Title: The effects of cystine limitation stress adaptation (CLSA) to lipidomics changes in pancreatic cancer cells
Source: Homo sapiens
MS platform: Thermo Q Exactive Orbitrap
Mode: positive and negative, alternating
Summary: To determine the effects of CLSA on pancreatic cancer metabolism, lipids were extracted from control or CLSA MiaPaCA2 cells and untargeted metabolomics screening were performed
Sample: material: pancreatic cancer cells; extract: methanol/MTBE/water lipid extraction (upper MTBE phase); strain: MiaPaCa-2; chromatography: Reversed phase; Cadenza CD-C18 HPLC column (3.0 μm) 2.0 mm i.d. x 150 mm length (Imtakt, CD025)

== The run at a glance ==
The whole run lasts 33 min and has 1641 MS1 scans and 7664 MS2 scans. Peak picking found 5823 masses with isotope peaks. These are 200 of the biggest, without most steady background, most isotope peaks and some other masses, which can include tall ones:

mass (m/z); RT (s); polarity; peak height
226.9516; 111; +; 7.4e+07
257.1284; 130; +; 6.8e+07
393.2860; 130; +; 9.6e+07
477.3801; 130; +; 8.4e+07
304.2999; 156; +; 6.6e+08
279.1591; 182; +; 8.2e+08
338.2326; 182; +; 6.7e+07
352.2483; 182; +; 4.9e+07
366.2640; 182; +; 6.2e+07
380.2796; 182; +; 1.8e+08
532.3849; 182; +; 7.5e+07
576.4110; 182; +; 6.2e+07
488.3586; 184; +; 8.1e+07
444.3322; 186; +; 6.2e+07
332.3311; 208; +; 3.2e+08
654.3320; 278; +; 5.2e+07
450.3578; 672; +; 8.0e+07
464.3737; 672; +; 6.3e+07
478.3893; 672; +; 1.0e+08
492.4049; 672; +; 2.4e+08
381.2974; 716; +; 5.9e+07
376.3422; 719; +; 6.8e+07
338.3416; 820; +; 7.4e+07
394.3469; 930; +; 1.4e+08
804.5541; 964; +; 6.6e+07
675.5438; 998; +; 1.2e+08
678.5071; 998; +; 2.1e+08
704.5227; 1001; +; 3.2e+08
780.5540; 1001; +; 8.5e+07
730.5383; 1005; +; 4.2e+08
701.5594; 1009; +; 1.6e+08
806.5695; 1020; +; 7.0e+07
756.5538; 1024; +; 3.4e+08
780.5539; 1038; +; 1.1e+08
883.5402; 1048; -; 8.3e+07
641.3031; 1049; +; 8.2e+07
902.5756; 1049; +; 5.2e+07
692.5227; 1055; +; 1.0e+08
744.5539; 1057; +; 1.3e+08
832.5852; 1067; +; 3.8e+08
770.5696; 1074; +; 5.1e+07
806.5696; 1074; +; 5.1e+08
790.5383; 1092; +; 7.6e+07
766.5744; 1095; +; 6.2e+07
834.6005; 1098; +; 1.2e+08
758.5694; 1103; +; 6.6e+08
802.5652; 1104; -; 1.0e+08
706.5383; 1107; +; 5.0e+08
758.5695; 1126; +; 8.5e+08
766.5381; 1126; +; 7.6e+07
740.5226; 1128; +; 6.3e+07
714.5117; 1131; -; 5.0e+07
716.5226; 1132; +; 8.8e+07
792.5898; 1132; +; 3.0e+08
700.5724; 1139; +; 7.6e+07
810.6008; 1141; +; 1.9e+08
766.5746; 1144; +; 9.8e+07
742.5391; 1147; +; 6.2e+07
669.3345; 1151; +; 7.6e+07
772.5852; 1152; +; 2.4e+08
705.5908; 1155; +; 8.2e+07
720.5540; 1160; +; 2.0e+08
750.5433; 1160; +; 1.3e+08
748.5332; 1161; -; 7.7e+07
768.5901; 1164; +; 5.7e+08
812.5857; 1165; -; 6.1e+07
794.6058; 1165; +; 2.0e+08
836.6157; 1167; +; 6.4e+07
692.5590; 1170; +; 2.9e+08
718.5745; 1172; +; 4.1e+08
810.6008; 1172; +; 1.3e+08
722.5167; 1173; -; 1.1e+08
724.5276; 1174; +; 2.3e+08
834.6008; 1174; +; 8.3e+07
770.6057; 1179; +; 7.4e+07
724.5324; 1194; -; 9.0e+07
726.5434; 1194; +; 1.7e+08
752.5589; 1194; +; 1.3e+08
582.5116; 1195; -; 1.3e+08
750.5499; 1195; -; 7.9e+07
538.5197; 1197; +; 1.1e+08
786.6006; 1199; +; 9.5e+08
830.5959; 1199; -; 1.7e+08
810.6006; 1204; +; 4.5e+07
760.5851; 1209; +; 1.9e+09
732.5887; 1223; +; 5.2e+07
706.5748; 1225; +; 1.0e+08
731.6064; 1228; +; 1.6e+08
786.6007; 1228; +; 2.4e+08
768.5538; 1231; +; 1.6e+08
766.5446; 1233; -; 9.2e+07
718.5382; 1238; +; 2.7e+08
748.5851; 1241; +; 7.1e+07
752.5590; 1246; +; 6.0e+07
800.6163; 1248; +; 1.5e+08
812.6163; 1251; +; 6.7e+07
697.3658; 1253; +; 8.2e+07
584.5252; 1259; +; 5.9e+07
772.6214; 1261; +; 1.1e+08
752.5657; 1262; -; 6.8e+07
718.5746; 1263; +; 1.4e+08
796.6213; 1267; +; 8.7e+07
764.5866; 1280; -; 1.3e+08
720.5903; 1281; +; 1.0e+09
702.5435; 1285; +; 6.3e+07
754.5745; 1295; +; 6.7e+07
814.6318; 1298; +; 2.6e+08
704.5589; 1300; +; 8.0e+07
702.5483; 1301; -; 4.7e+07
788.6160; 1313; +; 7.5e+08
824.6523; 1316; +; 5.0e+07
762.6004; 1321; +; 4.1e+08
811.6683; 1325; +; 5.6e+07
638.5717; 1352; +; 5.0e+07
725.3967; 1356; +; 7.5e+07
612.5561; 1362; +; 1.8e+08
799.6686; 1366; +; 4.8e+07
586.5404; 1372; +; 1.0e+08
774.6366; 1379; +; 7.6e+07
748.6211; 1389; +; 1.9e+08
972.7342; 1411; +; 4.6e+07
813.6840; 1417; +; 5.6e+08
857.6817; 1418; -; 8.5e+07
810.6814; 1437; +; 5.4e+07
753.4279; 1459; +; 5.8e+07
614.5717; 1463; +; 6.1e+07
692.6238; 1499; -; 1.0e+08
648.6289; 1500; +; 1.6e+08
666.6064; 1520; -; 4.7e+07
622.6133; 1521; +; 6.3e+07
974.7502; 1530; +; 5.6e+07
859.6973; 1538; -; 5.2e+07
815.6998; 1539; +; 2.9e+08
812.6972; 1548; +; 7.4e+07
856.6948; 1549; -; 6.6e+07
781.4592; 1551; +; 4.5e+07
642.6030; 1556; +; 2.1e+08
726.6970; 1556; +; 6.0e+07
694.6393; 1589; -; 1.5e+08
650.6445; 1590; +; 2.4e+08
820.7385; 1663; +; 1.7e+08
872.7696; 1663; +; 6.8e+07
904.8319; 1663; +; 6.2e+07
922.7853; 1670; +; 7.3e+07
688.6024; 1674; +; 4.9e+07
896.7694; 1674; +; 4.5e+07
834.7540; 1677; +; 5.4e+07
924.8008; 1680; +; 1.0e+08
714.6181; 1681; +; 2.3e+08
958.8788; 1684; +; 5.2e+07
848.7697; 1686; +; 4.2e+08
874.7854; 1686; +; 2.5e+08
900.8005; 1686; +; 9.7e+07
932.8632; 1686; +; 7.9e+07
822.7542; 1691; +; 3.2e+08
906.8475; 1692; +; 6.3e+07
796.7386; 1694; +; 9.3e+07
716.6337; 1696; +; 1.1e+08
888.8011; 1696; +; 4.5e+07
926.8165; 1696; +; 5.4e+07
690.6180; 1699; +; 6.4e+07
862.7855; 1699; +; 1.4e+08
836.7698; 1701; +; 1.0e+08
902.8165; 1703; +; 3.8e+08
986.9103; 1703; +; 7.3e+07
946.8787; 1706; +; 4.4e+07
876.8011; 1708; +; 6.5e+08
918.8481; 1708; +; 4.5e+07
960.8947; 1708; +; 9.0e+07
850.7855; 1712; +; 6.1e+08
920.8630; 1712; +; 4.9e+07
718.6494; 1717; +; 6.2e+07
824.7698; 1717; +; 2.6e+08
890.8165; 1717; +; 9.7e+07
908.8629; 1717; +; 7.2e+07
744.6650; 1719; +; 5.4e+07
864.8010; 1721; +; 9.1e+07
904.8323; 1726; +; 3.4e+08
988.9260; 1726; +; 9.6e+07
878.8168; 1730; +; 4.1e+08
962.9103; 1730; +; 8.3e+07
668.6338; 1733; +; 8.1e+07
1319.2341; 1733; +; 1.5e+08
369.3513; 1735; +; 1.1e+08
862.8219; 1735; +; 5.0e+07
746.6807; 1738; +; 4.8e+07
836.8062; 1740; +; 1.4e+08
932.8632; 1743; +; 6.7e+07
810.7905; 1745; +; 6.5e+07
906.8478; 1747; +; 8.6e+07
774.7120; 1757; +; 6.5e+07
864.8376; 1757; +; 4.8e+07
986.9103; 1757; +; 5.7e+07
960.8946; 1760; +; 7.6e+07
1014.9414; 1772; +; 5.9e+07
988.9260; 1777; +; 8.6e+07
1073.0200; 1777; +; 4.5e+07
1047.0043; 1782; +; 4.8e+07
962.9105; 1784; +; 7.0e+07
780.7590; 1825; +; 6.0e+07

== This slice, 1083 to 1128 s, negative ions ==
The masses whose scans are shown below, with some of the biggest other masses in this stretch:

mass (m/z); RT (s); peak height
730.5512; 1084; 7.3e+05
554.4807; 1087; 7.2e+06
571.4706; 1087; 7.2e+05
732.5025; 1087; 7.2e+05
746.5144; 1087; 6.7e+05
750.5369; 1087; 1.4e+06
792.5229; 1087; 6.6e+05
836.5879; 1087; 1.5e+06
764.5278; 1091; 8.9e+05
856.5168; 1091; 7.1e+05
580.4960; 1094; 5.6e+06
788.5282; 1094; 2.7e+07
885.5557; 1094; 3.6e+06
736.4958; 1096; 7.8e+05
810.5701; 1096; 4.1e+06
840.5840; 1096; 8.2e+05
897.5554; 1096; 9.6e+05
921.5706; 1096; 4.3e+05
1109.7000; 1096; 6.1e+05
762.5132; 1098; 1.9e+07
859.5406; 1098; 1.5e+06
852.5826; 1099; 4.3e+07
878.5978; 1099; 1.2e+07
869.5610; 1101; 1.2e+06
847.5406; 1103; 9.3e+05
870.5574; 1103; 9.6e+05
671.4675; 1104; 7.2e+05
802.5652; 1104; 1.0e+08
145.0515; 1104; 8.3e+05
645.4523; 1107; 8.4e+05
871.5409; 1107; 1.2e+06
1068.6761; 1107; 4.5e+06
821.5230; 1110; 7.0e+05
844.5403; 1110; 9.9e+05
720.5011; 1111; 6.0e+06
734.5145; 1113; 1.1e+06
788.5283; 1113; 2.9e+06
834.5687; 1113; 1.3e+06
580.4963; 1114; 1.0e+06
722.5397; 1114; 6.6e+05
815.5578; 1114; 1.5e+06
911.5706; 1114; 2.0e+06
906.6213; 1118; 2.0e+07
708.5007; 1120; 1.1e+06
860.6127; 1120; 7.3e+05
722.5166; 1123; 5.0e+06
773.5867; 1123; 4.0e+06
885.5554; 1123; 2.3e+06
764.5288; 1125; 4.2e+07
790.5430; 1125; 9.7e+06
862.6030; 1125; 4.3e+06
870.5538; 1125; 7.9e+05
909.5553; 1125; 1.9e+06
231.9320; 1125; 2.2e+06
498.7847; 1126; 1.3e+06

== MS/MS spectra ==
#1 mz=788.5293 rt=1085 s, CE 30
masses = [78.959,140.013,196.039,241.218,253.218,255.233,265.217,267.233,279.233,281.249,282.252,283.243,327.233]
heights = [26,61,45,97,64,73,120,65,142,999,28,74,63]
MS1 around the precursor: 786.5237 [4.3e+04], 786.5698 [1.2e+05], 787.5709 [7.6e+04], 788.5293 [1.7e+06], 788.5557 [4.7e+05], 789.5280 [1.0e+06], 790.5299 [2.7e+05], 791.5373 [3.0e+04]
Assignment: Likely formula C45H76NO8P ([M-H]-, ion C45H75NO8P-). Likely class: Glycerophospholipids.
Peak formulas, by exact mass: 140.013 C2H7NO4P-; 196.039 C5H11NO5P-; 241.218 C15H29O2-; 253.218 C16H29O2-; 255.233 C16H31O2-; 265.217 C17H29O2-; 267.233 C17H31O2-; 279.233 C18H31O2-; 281.249 C18H33O2-; 283.243 C21H31-; 327.233 C22H31O2-

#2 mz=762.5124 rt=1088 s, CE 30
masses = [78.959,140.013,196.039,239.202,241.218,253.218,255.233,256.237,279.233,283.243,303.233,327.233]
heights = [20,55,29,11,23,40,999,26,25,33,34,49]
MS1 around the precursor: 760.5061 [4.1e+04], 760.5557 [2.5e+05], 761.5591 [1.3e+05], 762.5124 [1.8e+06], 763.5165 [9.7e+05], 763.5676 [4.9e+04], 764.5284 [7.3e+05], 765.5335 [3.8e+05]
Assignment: Lipid: PE 38:6 (C43H74NO8P, [M-H]-).
Peak formulas, by exact mass: 253.218 C16H29O2-; 255.233 C16H31O2-; 327.233 C22H31O2-

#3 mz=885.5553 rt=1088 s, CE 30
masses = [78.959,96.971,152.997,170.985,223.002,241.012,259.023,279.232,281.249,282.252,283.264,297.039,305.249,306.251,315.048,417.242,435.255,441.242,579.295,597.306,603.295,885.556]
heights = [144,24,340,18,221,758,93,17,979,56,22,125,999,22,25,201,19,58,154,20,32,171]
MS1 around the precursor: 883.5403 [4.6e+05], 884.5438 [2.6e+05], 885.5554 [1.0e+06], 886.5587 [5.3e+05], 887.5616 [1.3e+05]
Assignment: Lipid: PI 18:1_20:3 (C47H83O13P, [M-H]-).
Peak formulas, by exact mass: 78.959 O3P-; 152.997 C3H6O5P-; 223.002 C6H8O7P-; 241.012 C6H10O8P-; 259.023 C6H12O9P-; 281.249 C18H33O2-; 297.039 C9H14O9P-; 305.249 C20H33O2-; 417.242 C21H38O6P-; 579.295 C27H48O11P-; 885.556 C47H82O13P- precursor

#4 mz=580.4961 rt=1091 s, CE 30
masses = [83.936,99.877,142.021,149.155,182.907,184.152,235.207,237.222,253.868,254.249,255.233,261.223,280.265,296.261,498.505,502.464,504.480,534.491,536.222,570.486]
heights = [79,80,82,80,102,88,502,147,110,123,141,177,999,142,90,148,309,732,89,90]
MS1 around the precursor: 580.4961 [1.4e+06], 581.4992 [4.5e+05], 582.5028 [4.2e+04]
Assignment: The ion is C35H66NO5-. Likely class: Fatty Acyls.
Peak formulas, by exact mass: 235.207 C16H27O-; 237.222 C16H29O-; 254.249 C16H32NO-; 255.233 C16H31O2-; 261.223 C18H29O-; 280.265 C18H34NO-; 502.464 C33H60NO2- (C2H6O3 lost); 504.480 C33H62NO2- (C2H4O3 lost); 534.491 C34H64NO3- (CH2O2 lost)

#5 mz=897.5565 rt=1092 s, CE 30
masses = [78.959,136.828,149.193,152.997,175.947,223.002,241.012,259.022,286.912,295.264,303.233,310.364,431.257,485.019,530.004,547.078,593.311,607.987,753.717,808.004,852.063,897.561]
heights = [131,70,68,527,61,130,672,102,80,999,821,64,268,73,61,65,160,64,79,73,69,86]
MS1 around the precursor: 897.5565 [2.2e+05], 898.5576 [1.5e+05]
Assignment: Likely formula C48H83O13P ([M-H]-, ion C48H82O13P-). Likely class: Glycerophospholipids.
Peak formulas, by exact mass: 78.959 O3P-; 152.997 C3H6O5P-; 223.002 C6H8O7P-; 241.012 C6H10O8P-; 259.022 C6H12O9P-; 295.264 C19H35O2-; 303.233 C20H31O2-; 431.257 C22H40O6P-; 593.311 C28H50O11P-; 897.561 C48H82O13P- precursor

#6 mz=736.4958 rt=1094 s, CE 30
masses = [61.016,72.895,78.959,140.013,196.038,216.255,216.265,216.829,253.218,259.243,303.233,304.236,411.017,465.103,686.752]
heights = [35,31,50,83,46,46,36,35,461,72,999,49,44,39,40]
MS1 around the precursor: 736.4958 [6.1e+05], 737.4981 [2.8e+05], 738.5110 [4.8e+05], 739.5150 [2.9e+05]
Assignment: Lipid: PE 16:1_20:4 (C41H72NO8P, [M-H]-).
Peak formulas, by exact mass: 78.959 O3P-; 140.013 C2H7NO4P-; 196.038 C5H11NO5P-; 253.218 C16H29O2-; 259.243 C19H31-; 303.233 C20H31O2-

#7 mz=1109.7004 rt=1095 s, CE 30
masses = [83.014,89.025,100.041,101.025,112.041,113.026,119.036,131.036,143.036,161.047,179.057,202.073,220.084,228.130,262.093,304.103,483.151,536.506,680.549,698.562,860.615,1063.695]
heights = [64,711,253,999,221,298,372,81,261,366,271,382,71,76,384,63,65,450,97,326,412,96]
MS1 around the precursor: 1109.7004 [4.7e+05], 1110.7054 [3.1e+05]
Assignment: The ion is C55H101N2O20-. Likely class: Sphingolipids.
Peak formulas, by exact mass: 83.014 C4H3O2-; 89.025 C3H5O3-; 100.041 C4H6NO2-; 101.025 C4H5O3-; 112.041 C5H6NO2-; 119.036 C4H7O4-; 131.036 C5H7O4-; 143.036 C6H7O4-; 161.047 C6H9O5-; 179.057 C6H11O6-; 202.073 C8H12NO5-; 262.093 C10H16NO7-; 304.103 C12H18NO8-; 680.549 C40H74NO7-; 698.562 C43H74N2O5-•; 860.615 C46H86NO13-; 1063.695 C54H99N2O18- (CH2O2 lost)

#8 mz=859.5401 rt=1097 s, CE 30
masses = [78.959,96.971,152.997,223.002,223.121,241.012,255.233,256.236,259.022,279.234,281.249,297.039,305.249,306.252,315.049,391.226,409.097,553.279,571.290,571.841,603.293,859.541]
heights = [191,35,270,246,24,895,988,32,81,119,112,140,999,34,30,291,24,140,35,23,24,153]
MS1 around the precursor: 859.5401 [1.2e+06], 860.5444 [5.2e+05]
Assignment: Likely formula C45H81O13P ([M-H]-, ion C45H80O13P-). Likely class: Glycerophospholipids.
Peak formulas, by exact mass: 78.959 O3P-; 152.997 C3H6O5P-; 223.002 C6H8O7P-; 241.012 C6H10O8P-; 255.233 C16H31O2-; 259.022 C6H12O9P-; 279.234 C18H31O2-; 281.249 C18H33O2-; 297.039 C9H14O9P-; 305.249 C20H33O2-; 391.226 C19H36O6P-; 553.279 C25H46O11P-; 859.541 C45H80O13P- precursor

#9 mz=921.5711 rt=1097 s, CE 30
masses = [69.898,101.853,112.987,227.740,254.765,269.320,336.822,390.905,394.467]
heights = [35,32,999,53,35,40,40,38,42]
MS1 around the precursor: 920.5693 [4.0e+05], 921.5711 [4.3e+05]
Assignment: Tentative composition C47H86O15P-.

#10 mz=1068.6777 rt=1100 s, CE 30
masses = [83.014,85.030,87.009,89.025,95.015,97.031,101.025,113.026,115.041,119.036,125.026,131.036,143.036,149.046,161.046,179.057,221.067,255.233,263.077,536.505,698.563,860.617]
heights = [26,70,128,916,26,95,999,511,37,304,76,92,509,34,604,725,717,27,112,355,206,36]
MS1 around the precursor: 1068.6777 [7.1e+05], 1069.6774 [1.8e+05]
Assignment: Low-mass fragments fit 89.025 C3H5O3-, 87.009 C3H3O3-, 85.030 C4H5O2-.

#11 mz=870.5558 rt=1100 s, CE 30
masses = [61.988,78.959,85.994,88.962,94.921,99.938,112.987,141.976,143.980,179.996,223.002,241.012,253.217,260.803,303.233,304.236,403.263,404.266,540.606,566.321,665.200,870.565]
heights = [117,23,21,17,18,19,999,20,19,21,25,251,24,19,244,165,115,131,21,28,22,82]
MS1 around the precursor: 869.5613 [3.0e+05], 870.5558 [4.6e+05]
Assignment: Tentative composition C47H82O12P-. The selected precursor is its M+1 isotope peak.

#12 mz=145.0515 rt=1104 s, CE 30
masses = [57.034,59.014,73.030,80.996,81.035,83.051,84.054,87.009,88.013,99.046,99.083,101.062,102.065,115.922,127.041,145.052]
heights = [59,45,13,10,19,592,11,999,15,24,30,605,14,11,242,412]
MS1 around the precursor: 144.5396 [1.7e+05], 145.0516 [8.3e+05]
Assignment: Tentative composition C6H9O4-.
Peak formulas, by exact mass: 57.034 C3H5O- (C3H4O3 lost); 59.014 C2H3O2- (C4H6O2 lost); 83.051 C5H7O- (CH2O3 lost); 87.009 C3H3O3- (C3H6O lost); 101.062 C5H9O2- (CO2 lost); 127.041 C6H7O3- (H2O lost); 145.052 C6H9O4- precursor

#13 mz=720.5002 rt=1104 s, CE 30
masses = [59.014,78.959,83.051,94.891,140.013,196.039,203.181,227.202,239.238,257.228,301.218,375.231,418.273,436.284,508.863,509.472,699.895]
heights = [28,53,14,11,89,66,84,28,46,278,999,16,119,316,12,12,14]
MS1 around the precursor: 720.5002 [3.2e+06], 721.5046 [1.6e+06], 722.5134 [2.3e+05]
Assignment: A weak lead: PE O-36:6, C41H72NO7P, [M-H]-.
Peak formulas, by exact mass: 78.959 O3P-; 140.013 C2H7NO4P-; 196.039 C5H11NO5P-; 203.181 C15H23-; 239.238 C16H31O-; 257.228 C19H29-; 301.218 C20H29O2-; 418.273 C21H41NO5P-; 436.284 C21H43NO6P-

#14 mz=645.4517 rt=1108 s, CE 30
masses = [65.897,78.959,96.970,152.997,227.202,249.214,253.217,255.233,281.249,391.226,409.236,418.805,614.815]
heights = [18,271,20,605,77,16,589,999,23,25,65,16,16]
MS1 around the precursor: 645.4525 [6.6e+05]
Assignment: PA 16:0_16:1, C35H67O8P, [M-H]-; phosphatidic acid by its class-specific fragments.
Peak formulas, by exact mass: 78.959 O3P-; 152.997 C3H6O5P-; 227.202 C14H27O2-; 253.217 C16H29O2-; 255.233 C16H31O2-; 409.236 C19H38O7P-

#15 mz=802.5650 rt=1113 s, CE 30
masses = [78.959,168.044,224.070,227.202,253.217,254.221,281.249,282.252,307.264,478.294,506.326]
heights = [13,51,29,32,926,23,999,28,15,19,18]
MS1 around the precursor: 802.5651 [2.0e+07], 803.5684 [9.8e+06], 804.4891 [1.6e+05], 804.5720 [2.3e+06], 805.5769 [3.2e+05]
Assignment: Likely formula C42H80NO8P ([M+HCOO]-, ion C43H81NO10P-). Likely class: Glycerophospholipids.
Peak formulas, by exact mass: 168.044 C4H11NO4P-; 253.217 C16H29O2-; 281.249 C18H33O2-

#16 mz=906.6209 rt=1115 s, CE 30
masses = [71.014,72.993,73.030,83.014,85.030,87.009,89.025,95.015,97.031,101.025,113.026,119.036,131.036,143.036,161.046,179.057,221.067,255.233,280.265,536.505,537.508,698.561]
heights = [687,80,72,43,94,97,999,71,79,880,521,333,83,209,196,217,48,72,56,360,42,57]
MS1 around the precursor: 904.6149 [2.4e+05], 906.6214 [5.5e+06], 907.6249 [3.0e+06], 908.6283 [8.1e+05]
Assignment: Low-mass fragments fit 89.025 C3H5O3-, 87.009 C3H3O3-, 85.030 C4H5O2-, 73.030 C3H5O2-, 72.993 C2HO3-, 71.014 C3H3O2-.

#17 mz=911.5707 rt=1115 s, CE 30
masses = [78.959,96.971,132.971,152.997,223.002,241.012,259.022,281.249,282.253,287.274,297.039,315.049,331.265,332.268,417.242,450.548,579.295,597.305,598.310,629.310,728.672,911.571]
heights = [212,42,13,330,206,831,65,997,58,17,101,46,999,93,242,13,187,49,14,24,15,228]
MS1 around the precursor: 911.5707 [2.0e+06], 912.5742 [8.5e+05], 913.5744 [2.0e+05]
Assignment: phosphatidylinositol; PI 18:1_22:4; C49H85O13P; [M-H]-.
Peak formulas, by exact mass: 78.959 O3P-; 96.971 H2O4P-; 152.997 C3H6O5P-; 223.002 C6H8O7P-; 241.012 C6H10O8P-; 259.022 C6H12O9P-; 281.249 C18H33O2-; 297.039 C9H14O9P-; 315.049 C9H16O10P-; 331.265 C22H35O2-; 417.242 C21H38O6P-; 579.295 C27H48O11P-; 597.305 C27H50O12P-; 911.571 C49H84O13P- precursor

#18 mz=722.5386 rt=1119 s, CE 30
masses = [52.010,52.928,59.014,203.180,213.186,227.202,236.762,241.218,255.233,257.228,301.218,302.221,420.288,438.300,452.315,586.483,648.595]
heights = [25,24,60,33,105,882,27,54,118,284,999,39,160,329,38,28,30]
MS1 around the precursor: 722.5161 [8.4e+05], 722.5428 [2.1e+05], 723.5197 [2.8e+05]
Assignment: Low-mass fragments fit 59.014 C2H3O2-. Candidate ion formulas, none certain: C45H72NO6-, score 0.25. The spectrum may be mixed.

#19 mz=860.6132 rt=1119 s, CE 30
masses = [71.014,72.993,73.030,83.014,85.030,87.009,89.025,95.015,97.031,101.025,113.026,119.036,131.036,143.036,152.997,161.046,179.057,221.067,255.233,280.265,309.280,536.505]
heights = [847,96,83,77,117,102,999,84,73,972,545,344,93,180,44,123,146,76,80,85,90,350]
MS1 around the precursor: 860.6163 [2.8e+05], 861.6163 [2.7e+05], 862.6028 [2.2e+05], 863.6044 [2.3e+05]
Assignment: Likely formula C46H87NO13 ([M-H]-, ion C46H86NO13-). Likely class: Sphingolipids.
Peak formulas, by exact mass: 71.014 C3H3O2-; 72.993 C2HO3-; 73.030 C3H5O2-; 83.014 C4H3O2-; 85.030 C4H5O2-; 87.009 C3H3O3-; 89.025 C3H5O3-; 95.015 C5H3O2-; 97.031 C5H5O2-; 101.025 C4H5O3-; 113.026 C5H5O3-; 119.036 C4H7O4-; 131.036 C5H7O4-; 143.036 C6H7O4-; 161.046 C6H9O5-; 179.057 C6H11O6-; 221.067 C8H13O7-; 255.233 C16H31O2-; 280.265 C18H34NO-; 309.280 C20H37O2-; 536.505 C34H66NO3-

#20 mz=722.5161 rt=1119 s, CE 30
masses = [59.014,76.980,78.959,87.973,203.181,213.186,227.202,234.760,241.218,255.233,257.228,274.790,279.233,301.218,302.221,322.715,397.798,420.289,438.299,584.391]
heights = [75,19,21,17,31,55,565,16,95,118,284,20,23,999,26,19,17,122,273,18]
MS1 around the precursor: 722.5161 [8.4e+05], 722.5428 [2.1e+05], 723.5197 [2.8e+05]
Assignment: Likely formula C41H74NO7P ([M-H]-, ion C41H73NO7P-).
Peak formulas, by exact mass: 59.014 C2H3O2-; 213.186 C13H25O2-; 227.202 C14H27O2-; 241.218 C15H29O2-; 255.233 C16H31O2-; 257.228 C19H29-; 301.218 C20H29O2-; 420.289 C21H43NO5P-; 438.299 C21H45NO6P-

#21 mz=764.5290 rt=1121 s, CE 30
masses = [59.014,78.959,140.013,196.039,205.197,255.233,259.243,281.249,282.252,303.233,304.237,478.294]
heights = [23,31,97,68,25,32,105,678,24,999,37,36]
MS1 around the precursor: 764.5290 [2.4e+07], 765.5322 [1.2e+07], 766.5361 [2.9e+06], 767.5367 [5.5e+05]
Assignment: Likely formula C43H76NO8P ([M-H]-, ion C43H75NO8P-). Likely class: Glycerophospholipids.
Peak formulas, by exact mass: 140.013 C2H7NO4P-; 196.039 C5H11NO5P-; 259.243 C19H31-; 281.249 C18H33O2-; 303.233 C20H31O2-

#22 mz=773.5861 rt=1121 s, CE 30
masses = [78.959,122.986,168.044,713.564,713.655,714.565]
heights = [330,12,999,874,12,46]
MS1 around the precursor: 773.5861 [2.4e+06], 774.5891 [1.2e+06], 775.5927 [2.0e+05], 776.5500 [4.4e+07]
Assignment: Level 3: SM 36:2;O2 | C41H81N2O6P | [M+HCOO]-.
Peak formulas, by exact mass: 78.959 O3P-; 168.044 C4H11NO4P-; 713.564 C40H78N2O6P- (C2H4O2 lost)

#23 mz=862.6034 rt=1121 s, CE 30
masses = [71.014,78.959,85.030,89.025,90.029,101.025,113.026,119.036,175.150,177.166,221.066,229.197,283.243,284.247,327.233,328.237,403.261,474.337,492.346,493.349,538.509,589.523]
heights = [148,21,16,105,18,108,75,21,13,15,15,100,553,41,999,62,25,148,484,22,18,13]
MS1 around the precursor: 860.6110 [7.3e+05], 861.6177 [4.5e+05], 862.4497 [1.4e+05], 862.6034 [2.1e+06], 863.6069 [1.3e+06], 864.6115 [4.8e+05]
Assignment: Low-mass fragments fit 89.025 C3H5O3-, 71.014 C3H3O2-.

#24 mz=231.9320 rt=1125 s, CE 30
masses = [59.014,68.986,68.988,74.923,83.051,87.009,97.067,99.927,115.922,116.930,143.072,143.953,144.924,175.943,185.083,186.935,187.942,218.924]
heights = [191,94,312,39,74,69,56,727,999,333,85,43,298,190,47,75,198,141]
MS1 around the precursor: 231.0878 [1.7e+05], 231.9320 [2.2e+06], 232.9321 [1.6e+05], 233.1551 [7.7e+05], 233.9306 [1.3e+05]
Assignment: Reads as inorganic or metal-containing ion.

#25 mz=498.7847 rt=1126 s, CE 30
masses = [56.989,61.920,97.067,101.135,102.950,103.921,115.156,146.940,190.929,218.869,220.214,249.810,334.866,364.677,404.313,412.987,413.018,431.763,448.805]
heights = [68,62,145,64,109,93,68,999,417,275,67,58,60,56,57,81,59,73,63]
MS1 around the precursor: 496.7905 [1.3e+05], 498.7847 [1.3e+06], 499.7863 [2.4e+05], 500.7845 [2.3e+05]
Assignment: Reads as inorganic or metal-containing ion.

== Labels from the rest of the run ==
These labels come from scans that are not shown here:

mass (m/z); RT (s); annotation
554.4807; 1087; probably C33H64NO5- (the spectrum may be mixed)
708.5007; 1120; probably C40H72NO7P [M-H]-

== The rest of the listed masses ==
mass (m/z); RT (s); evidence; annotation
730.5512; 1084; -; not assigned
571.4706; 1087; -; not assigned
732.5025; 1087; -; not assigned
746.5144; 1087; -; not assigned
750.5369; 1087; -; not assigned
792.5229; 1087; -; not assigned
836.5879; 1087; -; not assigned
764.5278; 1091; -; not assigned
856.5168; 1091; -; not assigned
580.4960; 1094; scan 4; C35H66NO5-
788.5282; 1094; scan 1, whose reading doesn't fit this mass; not assigned
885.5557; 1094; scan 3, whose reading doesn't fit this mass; not assigned
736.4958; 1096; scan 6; PE 16:1_20:4, C41H72NO8P [M-H]-
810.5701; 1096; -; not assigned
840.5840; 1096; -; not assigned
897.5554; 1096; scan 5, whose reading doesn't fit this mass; not assigned
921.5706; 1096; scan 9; tentatively C47H86O15P-
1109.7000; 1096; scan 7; C55H101N2O20-
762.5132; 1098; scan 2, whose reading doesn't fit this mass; not assigned
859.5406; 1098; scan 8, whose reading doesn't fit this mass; not assigned
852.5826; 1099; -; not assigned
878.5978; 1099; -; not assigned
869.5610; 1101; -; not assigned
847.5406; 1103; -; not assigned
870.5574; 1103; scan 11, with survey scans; probably an isotope peak of 869.5610
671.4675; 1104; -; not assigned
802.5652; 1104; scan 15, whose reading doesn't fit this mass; not assigned
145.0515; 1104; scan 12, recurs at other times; tentatively C6H9O4- (perhaps background, or a peak's tail)
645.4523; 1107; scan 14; PA 16:0_16:1, C35H67O8P [M-H]-
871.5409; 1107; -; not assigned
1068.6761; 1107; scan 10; not assigned
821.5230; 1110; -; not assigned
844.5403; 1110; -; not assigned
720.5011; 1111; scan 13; tentatively PE O-36:6, C41H72NO7P [M-H]-
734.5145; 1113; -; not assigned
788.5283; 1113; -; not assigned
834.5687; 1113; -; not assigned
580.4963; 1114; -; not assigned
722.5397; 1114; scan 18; not assigned
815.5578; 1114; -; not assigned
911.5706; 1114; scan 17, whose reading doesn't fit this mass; not assigned
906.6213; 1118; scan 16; not assigned
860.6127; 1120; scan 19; probably C46H87NO13 [M-H]-
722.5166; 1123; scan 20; probably C41H74NO7P [M-H]-
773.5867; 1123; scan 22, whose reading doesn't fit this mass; not assigned
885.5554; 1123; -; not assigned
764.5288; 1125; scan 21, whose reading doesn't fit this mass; not assigned
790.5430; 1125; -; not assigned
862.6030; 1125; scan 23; not assigned
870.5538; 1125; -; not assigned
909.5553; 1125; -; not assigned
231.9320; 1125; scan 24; probably an inorganic or metal-containing ion
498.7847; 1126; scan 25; probably an inorganic or metal-containing ion